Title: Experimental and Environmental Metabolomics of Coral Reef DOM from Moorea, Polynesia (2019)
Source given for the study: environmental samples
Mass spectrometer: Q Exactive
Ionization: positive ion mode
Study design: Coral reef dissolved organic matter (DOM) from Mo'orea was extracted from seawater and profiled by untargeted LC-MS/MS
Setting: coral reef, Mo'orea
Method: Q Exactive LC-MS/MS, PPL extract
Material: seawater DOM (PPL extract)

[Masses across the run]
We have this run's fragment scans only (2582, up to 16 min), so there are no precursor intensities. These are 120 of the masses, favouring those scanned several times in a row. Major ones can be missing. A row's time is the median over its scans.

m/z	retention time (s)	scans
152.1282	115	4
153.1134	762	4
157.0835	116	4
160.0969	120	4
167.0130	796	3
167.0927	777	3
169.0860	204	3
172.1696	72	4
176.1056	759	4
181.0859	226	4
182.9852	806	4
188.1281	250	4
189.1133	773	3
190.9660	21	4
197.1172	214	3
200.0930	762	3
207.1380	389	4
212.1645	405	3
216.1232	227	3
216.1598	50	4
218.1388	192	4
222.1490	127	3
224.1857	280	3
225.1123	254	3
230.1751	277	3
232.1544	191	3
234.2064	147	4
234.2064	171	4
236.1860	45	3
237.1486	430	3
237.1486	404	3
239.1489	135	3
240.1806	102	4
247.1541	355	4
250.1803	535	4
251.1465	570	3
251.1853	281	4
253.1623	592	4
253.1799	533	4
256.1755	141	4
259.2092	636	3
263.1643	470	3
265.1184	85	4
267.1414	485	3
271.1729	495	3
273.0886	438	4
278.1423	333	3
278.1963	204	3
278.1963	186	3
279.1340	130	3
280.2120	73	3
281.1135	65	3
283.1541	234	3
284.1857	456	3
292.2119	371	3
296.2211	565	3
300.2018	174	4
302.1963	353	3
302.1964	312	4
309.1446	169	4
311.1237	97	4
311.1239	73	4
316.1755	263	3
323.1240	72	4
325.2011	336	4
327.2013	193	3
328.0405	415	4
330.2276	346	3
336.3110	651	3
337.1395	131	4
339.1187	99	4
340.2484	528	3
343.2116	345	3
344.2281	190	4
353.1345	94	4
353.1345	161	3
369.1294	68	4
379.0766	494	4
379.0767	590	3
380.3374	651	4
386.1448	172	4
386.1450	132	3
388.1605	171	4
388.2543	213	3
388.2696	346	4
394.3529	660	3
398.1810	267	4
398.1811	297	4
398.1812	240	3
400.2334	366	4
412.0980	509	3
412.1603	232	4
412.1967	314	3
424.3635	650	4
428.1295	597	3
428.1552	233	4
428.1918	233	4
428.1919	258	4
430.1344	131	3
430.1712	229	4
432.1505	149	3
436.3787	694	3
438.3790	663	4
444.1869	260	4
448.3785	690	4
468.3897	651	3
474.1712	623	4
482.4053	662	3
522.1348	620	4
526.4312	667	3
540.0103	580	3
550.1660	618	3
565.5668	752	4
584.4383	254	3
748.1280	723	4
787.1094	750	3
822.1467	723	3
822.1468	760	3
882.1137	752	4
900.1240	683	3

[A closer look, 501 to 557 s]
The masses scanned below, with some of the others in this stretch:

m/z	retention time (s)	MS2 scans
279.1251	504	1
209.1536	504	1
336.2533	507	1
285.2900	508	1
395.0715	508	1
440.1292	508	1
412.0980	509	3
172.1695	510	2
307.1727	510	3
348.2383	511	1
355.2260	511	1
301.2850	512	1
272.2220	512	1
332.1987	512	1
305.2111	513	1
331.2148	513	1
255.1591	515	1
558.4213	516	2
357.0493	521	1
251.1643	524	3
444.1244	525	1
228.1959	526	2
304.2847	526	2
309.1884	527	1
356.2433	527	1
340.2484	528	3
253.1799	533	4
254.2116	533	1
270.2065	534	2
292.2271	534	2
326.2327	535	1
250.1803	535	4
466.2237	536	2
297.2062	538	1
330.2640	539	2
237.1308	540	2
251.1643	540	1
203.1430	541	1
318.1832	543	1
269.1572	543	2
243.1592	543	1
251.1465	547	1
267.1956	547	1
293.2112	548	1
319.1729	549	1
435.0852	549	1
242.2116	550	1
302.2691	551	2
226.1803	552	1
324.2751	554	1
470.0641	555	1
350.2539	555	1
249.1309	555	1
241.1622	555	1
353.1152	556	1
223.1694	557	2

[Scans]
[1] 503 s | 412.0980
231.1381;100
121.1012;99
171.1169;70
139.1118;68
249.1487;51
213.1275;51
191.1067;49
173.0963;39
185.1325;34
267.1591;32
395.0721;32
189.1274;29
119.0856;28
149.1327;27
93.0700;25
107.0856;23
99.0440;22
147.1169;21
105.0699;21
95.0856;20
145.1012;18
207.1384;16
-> Mass differences fit NH3 to 395.0721. Fragments with one fitting formula: 171.1169 C13H15+, 149.1327 C11H17+, 147.1169 C11H15+, 145.1012 C11H13+, 139.1118 C9H15O+, 119.0856 C9H11+, 107.0856 C8H11+, 105.0699 C8H9+, 99.0440 C5H7O2+, 95.0856 C7H11+, 93.0700 C7H9+. Tentative formulas, best first: C19H23ClNO5S+, score 0.32.

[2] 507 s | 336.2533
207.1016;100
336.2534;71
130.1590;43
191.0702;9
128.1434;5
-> Ion formula probably C20H34NO3+. Estimated probability 0.85.
Peak assignments: 336.2534 C20H34NO3+ (precursor); 207.1016 C12H15O3+; 130.1590 C8H20N+; 128.1434 C8H18N+

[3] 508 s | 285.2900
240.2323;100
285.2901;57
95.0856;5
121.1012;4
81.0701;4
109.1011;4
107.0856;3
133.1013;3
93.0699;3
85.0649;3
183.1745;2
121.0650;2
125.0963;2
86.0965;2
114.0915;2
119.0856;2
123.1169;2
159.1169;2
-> Likely N-[3-(Dimethylamino)propyl]dodecanamide, CCCCCCCCCCCC(=O)NCCCN(C)C or a close isomer (C17H36N2O, [M+H]+). Estimated probability 0.74.
Peak assignments: 285.2901 C17H37N2O+ (precursor); 240.2323 C15H30NO+ loss of C2H7N; 95.0856 C7H11+; 81.0701 C6H9+

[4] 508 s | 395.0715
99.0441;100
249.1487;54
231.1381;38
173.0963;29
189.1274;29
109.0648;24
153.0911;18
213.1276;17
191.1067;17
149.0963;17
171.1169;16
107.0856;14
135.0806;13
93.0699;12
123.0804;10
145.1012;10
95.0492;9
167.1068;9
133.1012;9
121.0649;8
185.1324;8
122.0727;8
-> Fragments with one fitting formula: 171.1169 C13H15+, 167.1068 C10H15O2+, 153.0911 C9H13O2+, 149.0963 C10H13O+, 145.1012 C11H13+, 135.0806 C9H11O+, 133.1012 C10H13+, 123.0804 C8H11O+, 121.0649 C8H9O+, 109.0648 C7H9O+, 107.0856 C8H11+, 99.0441 C5H7O2+, 95.0492 C6H7O+, 93.0699 C7H9+.

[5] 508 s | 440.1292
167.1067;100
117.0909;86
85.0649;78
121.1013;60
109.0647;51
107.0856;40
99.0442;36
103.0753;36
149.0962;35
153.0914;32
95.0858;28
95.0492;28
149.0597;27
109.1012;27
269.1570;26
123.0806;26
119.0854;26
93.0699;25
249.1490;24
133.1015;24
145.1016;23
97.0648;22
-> Fragments with one fitting formula: 167.1067 C10H15O2+, 153.0914 C9H13O2+, 149.0962 C10H13O+, 145.1016 C11H13+, 133.1015 C10H13+, 123.0806 C8H11O+, 119.0854 C9H11+, 117.0909 C6H13O2+, 109.1012 C8H13+, 109.0647 C7H9O+, 107.0856 C8H11+, 103.0753 C5H11O2+, 99.0442 C5H7O2+, 97.0648 C6H9O+, 95.0858 C7H11+, 95.0492 C6H7O+, 93.0699 C7H9+, 85.0649 C5H9O+. Tentative formulas, best first: C27H19FNO4+, score 0.19; C21H27ClNO5S+, score 0.10.

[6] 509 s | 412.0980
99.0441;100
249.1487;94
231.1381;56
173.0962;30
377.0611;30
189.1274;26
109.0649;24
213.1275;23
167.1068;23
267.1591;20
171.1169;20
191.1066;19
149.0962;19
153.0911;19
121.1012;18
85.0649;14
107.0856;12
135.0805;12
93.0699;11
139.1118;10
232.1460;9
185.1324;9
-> Mass differences fit H2O + NH3 to 377.0611. Fragments with one fitting formula: 171.1169 C13H15+, 167.1068 C10H15O2+, 153.0911 C9H13O2+, 149.0962 C10H13O+, 139.1118 C9H15O+, 135.0805 C9H11O+, 109.0649 C7H9O+, 107.0856 C8H11+, 99.0441 C5H7O2+, 93.0699 C7H9+, 85.0649 C5H9O+. Tentative formulas, best first: C19H23ClNO5S+, score 0.28.

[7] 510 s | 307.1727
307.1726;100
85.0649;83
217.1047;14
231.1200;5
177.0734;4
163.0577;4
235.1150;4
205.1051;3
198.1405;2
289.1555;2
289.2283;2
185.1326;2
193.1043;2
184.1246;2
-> Ion formula probably C18H27O2S+. Estimated probability 0.64.
Peak assignments: 307.1726 C18H27O2S+ (precursor); 235.1150 C14H19OS+ loss of C4H8O; 231.1200 C15H19S+ loss of C3H8O2; 217.1047 C14H17S+ loss of C4H10O2; 177.0734 C11H13S+; 163.0577 C10H11S+; 85.0649 C5H9O+

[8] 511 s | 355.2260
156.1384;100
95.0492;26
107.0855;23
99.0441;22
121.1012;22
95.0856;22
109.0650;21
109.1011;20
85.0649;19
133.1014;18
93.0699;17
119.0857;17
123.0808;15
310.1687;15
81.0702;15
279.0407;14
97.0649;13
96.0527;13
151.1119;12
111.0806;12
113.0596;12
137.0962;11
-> Mass differences fit C2H7N to 310.1687. Fragments with one fitting formula: 156.1384 C9H18NO+, 151.1119 C10H15O+, 137.0962 C9H13O+, 133.1014 C10H13+, 123.0808 C8H11O+, 119.0857 C9H11+, 113.0596 C6H9O2+, 111.0806 C7H11O+, 109.1011 C8H13+, 109.0650 C7H9O+, 107.0855 C8H11+, 99.0441 C5H7O2+, 97.0649 C6H9O+, 95.0856 C7H11+, 95.0492 C6H7O+, 93.0699 C7H9+, 85.0649 C5H9O+, 81.0702 C6H9+.

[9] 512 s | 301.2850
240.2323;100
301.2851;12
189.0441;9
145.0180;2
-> [M+H]+ of C17H36N2O2; a weak lead is lauramidopropyl dimethylamine oxide, CCCCCCCCCCCC(=O)NCCC[N+](C)(C)[O-] or something close to it. Estimated probability 0.62.
Peak assignments: 301.2851 C17H37N2O2+ (precursor); 240.2323 C15H30NO+ loss of C2H7NO

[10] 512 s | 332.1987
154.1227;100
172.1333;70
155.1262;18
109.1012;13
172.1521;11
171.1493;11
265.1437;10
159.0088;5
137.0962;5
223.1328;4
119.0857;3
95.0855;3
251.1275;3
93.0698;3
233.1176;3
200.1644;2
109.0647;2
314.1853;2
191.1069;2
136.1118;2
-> Fragments with one fitting formula: 172.1333 C9H18NO2+, 171.1493 C9H19N2O+, 154.1227 C9H16NO+, 109.1012 C8H13+. Tentative formulas, best first: C16H31NO4P+, score 0.08.

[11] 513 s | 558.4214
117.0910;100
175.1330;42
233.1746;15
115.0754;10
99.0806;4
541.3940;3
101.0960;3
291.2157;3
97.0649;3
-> Tentatively PPG (9), CC(O)COC(C)COC(C)COC(C)COC(C)COC(C)COC(C)COC(C)COC(C)CO (C27H56O10, [M+NH4]+). Estimated probability 0.66. Likely class: Organooxygen compounds.
Possible structures for C27H56O10 [M+NH4]+ (probability): PPG (9), CC(O)COC(C)COC(C)COC(C)COC(C)COC(C)COC(C)COC(C)COC(C)CO (66%); none of these (34%)
Peak assignments: 233.1746 C12H25O4+; 175.1330 C9H19O3+; 117.0910 C6H13O2+; 115.0754 C6H11O2+; 99.0806 C6H11O+

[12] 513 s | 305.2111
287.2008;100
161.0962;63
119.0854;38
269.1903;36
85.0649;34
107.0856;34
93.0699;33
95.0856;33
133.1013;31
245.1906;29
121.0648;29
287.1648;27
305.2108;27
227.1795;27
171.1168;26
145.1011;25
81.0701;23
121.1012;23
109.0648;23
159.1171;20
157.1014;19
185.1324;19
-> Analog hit: nandrolone | CC12CCC3C4=C(CCC3C1CCC2O)CC(=O)CC4 | [M+H]+ | delta +30.0106 | +CH2O. Likely C19H28O3, observed as [M+H]+. The scaffold is a hypothesis.
Peak assignments: 305.2108 C19H29O3+ (precursor); 287.2008 C19H27O2+ loss of H2O; 269.1903 C19H25O+ loss of 2 H2O; 185.1324 C14H17+; 171.1168 C13H15+; 161.0962 C11H13O+; 159.1171 C12H15+; 157.1014 C12H13+; 145.1011 C11H13+; 133.1013 C10H13+; 121.0648 C8H9O+; 119.0854 C9H11+; 109.0648 C7H9O+; 107.0856 C8H11+; 95.0856 C7H11+; 93.0699 C7H9+; 81.0701 C6H9+

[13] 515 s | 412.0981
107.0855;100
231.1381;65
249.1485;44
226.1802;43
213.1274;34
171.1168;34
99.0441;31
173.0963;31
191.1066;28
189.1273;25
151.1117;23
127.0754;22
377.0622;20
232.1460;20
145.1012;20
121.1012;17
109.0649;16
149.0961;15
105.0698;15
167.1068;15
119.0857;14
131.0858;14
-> Mass differences fit H2O + NH3 to 377.0622. Fragments with one fitting formula: 171.1168 C13H15+, 167.1068 C10H15O2+, 151.1117 C10H15O+, 149.0961 C10H13O+, 145.1012 C11H13+, 131.0858 C10H11+, 127.0754 C7H11O2+, 119.0857 C9H11+, 109.0649 C7H9O+, 107.0855 C8H11+, 105.0698 C8H9+, 99.0441 C5H7O2+. Tentative formulas, best first: C19H23ClNO5S+, score 0.10.

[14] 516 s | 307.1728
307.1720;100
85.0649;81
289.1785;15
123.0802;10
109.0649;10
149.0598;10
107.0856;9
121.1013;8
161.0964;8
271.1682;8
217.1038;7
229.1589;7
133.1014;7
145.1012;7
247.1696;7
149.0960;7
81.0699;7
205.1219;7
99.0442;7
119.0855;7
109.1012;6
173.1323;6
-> Tentative formulas, best first: C18H27O2S+, score 0.68. If C18H27O2S+: peaks explained: 247.1696 C16H23O2+, 229.1589 C16H21O+, 217.1038 C14H17S+, 205.1219 C13H17O2+, 173.1323 C13H17+, 161.0964 C11H13O+, 149.0960 C10H13O+, 149.0598 C9H9O2+, 145.1012 C11H13+, 133.1014 C10H13+, 123.0802 C8H11O+, 119.0855 C9H11+, 109.1012 C8H13+, 109.0649 C7H9O+, 107.0856 C8H11+, 99.0442 C5H7O2+, 85.0649 C5H9O+, 81.0699 C6H9+.

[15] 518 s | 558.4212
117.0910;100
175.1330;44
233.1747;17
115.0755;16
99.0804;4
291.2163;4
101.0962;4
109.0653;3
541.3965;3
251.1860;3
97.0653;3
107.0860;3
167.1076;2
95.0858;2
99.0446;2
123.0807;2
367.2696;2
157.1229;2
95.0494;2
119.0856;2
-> Tentatively PPG (9), CC(O)COC(C)COC(C)COC(C)COC(C)COC(C)COC(C)COC(C)COC(C)CO (C27H56O10, [M+NH4]+). Estimated probability 0.66. Likely class: Organooxygen compounds.
Possible structures for C27H56O10 [M+NH4]+ (probability): PPG (9), CC(O)COC(C)COC(C)COC(C)COC(C)COC(C)COC(C)COC(C)COC(C)CO (66%); none of these (34%)
Peak assignments: 291.2163 C15H31O5+; 233.1747 C12H25O4+; 175.1330 C9H19O3+; 117.0910 C6H13O2+; 115.0755 C6H11O2+; 101.0962 C6H13O+; 99.0804 C6H11O+

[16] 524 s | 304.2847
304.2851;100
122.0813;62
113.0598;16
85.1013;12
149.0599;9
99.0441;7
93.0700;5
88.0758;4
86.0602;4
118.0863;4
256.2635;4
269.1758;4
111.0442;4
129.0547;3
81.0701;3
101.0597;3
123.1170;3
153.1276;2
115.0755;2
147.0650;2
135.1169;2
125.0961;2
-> Ion formula probably C17H38NO3+. Estimated probability 0.55.
Possible structures for C17H37NO3 [M+H]+ (probability): N,N-bis(2-hydroxyethyl)tridecan-1-amine oxide, CCCCCCCCCCCCC[N+]([O-])(CCO)CCO (44%); none of these (56%)
Peak assignments: 304.2851 C17H38NO3+ (precursor); 256.2635 C16H34NO+ loss of CH4O2; 123.1170 C9H15+; 122.0813 C4H12NO3+; 118.0863 C5H12NO2+; 113.0598 C6H9O2+; 101.0597 C5H9O2+; 99.0441 C5H7O2+; 93.0700 C7H9+; 88.0758 C4H10NO+; 86.0602 C4H8NO+; 85.1013 C6H13+; 81.0701 C6H9+

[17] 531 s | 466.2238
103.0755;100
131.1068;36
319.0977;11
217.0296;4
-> Fragments with one fitting formula: 131.1068 C7H15O2+, 103.0755 C5H11O2+. Tentative formulas, best first: C22H37NNaO6S+, score 0.09.

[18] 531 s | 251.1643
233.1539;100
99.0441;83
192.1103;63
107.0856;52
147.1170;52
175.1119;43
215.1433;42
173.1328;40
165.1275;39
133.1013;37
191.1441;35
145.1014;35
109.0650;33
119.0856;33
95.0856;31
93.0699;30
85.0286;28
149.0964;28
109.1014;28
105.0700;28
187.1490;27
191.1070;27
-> Likely formula C15H22O3 ([M+H]+, ion C15H23O3+). Estimated probability 0.85.
Peak assignments: 233.1539 C15H21O2+ loss of H2O; 215.1433 C15H19O+ loss of 2 H2O; 191.1441 C13H19O+ loss of C2H4O2; 191.1070 C12H15O2+ loss of C3H8O; 187.1490 C14H19+ loss of CH2O2 + H2O; 175.1119 C12H15O+ loss of C3H8O2; 173.1328 C13H17+ loss of C2H6O3; 165.1275 C11H17O+ loss of C4H6O2; 149.0964 C10H13O+; 147.1170 C11H15+; 145.1014 C11H13+; 133.1013 C10H13+; 119.0856 C9H11+; 109.1014 C8H13+; 109.0650 C7H9O+; 107.0856 C8H11+; 105.0700 C8H9+; 99.0441 C5H7O2+; 95.0856 C7H11+; 93.0699 C7H9+; 85.0286 C4H5O2+

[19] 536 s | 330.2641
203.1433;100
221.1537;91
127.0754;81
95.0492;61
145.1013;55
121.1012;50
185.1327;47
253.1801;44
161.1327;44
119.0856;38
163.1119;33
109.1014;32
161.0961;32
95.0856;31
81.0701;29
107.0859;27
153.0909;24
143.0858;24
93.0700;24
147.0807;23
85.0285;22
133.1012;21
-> Likely formula C18H32O4 ([M+NH4]+, ion C18H36NO4+). This scan alone may not settle the call. Estimated probability 0.84.
Peak assignments: 253.1801 C15H25O3+; 163.1119 C11H15O+; 161.1327 C12H17+; 161.0961 C11H13O+; 153.0909 C9H13O2+; 147.0807 C10H11O+; 145.1013 C11H13+; 143.0858 C11H11+; 133.1012 C10H13+; 127.0754 C7H11O2+; 119.0856 C9H11+; 109.1014 C8H13+; 107.0859 C8H11+; 95.0856 C7H11+; 95.0492 C6H7O+; 93.0700 C7H9+; 85.0285 C4H5O2+; 81.0701 C6H9+

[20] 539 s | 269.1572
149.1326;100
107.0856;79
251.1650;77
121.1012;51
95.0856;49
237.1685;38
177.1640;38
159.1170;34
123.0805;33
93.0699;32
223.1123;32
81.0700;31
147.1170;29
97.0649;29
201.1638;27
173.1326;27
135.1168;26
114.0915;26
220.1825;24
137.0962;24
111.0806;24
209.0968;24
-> Ion formula probably C15H25O2S+. This scan alone may not settle the call. Estimated probability 0.87.
Peak assignments: 220.1825 C15H24O+•; 201.1638 C15H21+; 177.1640 C13H21+ loss of C2H4O2S; 173.1326 C13H17+; 159.1170 C12H15+; 149.1326 C11H17+; 147.1170 C11H15+; 137.0962 C9H13O+; 135.1168 C10H15+; 123.0805 C8H11O+; 111.0806 C7H11O+; 107.0856 C8H11+; 97.0649 C6H9O+; 95.0856 C7H11+; 93.0699 C7H9+; 81.0700 C6H9+

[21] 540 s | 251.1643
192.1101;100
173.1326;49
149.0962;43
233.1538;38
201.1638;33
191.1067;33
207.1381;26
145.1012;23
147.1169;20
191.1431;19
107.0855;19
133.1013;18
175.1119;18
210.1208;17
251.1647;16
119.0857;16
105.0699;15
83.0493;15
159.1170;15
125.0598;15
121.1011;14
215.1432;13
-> Likely formula C15H22O3 ([M+H]+, ion C15H23O3+). Estimated probability 0.87.
Peak assignments: 251.1647 C15H23O3+ (precursor); 233.1538 C15H21O2+ loss of H2O; 215.1432 C15H19O+ loss of 2 H2O; 207.1381 C13H19O2+ loss of C2H4O; 191.1431 C13H19O+ loss of C2H4O2; 191.1067 C12H15O2+ loss of C3H8O; 175.1119 C12H15O+ loss of C3H8O2; 173.1326 C13H17+ loss of C2H6O3; 159.1170 C12H15+ loss of C3H8O3; 149.0962 C10H13O+; 147.1169 C11H15+; 145.1012 C11H13+; 133.1013 C10H13+; 125.0598 C7H9O2+; 119.0857 C9H11+; 107.0855 C8H11+; 105.0699 C8H9+; 83.0493 C5H7O+

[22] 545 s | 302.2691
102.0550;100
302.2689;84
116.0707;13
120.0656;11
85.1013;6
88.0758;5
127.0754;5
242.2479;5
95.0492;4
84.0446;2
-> Likely CCCCCCCCCCCCCNC(C(=O)O)C(C)O or a close isomer (C17H35NO3, [M+H]+). Estimated probability 0.77.
Possible structures for C17H35NO3 [M+H]+ (probability): CCCCCCCCCCCCCNC(C(=O)O)C(C)O (22%); none of these (78%)
Peak assignments: 302.2689 C17H36NO3+ (precursor); 242.2479 C15H32NO+ loss of C2H4O2; 127.0754 C7H11O2+; 120.0656 C4H10NO3+; 116.0707 C5H10NO2+; 102.0550 C4H8NO2+; 88.0758 C4H10NO+; 85.1013 C6H13+

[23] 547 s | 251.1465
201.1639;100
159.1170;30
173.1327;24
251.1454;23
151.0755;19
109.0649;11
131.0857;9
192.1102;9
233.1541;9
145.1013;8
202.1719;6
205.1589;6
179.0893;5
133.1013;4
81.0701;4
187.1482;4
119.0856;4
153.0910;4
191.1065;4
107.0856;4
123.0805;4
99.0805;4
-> Ion formula probably C15H23OS+. Estimated probability 0.66.
Peak assignments: 251.1454 C15H23OS+ (precursor); 205.1589 C14H21O+ loss of CH2S; 201.1639 C15H21+ loss of H2OS; 187.1482 C14H19+ loss of CH4OS; 179.0893 C11H15S+ loss of C4H8O; 173.1327 C13H17+ loss of C2H6OS; 159.1170 C12H15+ loss of C3H8OS; 145.1013 C11H13+; 133.1013 C10H13+; 131.0857 C10H11+; 119.0856 C9H11+; 109.0649 C7H9O+; 81.0701 C6H9+

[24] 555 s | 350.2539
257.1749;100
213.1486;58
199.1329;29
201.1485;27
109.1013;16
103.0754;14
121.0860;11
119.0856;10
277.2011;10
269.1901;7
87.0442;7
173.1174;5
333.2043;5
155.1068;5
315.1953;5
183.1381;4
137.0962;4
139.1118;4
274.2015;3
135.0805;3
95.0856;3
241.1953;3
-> Likely formula C17H32O6 ([M+NH4]+, ion C17H36NO6+). Estimated probability 0.90.
Peak assignments: 277.2011 C14H29O5+ loss of C3H7NO; 257.1749 C14H25O4+; 201.1485 C11H21O3+; 173.1174 C9H17O3+; 155.1068 C9H15O2+; 119.0856 C9H11+; 109.1013 C8H13+; 103.0754 C5H11O2+; 87.0442 C4H7O2+

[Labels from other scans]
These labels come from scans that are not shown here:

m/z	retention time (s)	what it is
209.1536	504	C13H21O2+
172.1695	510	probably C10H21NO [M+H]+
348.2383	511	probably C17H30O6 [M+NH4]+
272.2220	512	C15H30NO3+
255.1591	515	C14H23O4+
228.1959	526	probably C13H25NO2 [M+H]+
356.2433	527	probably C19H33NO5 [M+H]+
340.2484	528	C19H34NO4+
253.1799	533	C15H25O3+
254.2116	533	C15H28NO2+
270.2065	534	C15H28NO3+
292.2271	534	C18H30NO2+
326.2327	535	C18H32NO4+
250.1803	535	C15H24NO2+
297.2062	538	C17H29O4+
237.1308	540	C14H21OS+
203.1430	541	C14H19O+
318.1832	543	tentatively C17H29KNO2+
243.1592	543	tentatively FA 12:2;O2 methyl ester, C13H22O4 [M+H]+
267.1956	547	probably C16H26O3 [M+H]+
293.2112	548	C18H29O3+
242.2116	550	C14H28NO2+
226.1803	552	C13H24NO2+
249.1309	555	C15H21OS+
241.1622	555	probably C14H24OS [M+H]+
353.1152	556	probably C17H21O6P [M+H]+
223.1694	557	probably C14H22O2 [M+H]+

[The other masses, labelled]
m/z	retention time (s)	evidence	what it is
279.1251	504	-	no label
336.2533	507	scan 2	tentatively C20H34NO3+
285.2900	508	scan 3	likely N-[3-(Dimethylamino)propyl]dodecanamide or an isomer, C17H36N2O [M+H]+, usually a lab contaminant
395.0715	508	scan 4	no label
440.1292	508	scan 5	no label
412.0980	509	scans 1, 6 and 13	no label
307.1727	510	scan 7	tentatively C18H27O2S+
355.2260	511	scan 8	no label
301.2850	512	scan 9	tentatively lauramidopropyl dimethylamine oxide or an isomer, C17H36N2O2 [M+H]+, usually a lab contaminant
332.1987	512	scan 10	no label
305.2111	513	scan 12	probably C19H28O3 [M+H]+
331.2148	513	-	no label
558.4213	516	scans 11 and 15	tentatively PPG (9), C27H56O10 [M+NH4]+, usually a lab contaminant
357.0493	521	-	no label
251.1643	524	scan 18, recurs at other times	probably C15H22O3 [M+H]+ (perhaps background, or a peak's tail)
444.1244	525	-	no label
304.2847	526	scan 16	tentatively C17H38NO3+
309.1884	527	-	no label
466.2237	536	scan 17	no label
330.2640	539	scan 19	probably C18H32O4 [M+NH4]+
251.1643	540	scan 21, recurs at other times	probably C15H22O3 [M+H]+ (perhaps background, or a peak's tail)
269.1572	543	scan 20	tentatively C15H25O2S+
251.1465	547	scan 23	tentatively C15H23OS+
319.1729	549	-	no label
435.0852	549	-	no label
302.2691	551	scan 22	likely CCCCCCCCCCCCCNC(C(=O)O)C(C)O or an isomer, C17H35NO3 [M+H]+
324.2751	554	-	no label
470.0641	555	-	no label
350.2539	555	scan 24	probably C17H32O6 [M+NH4]+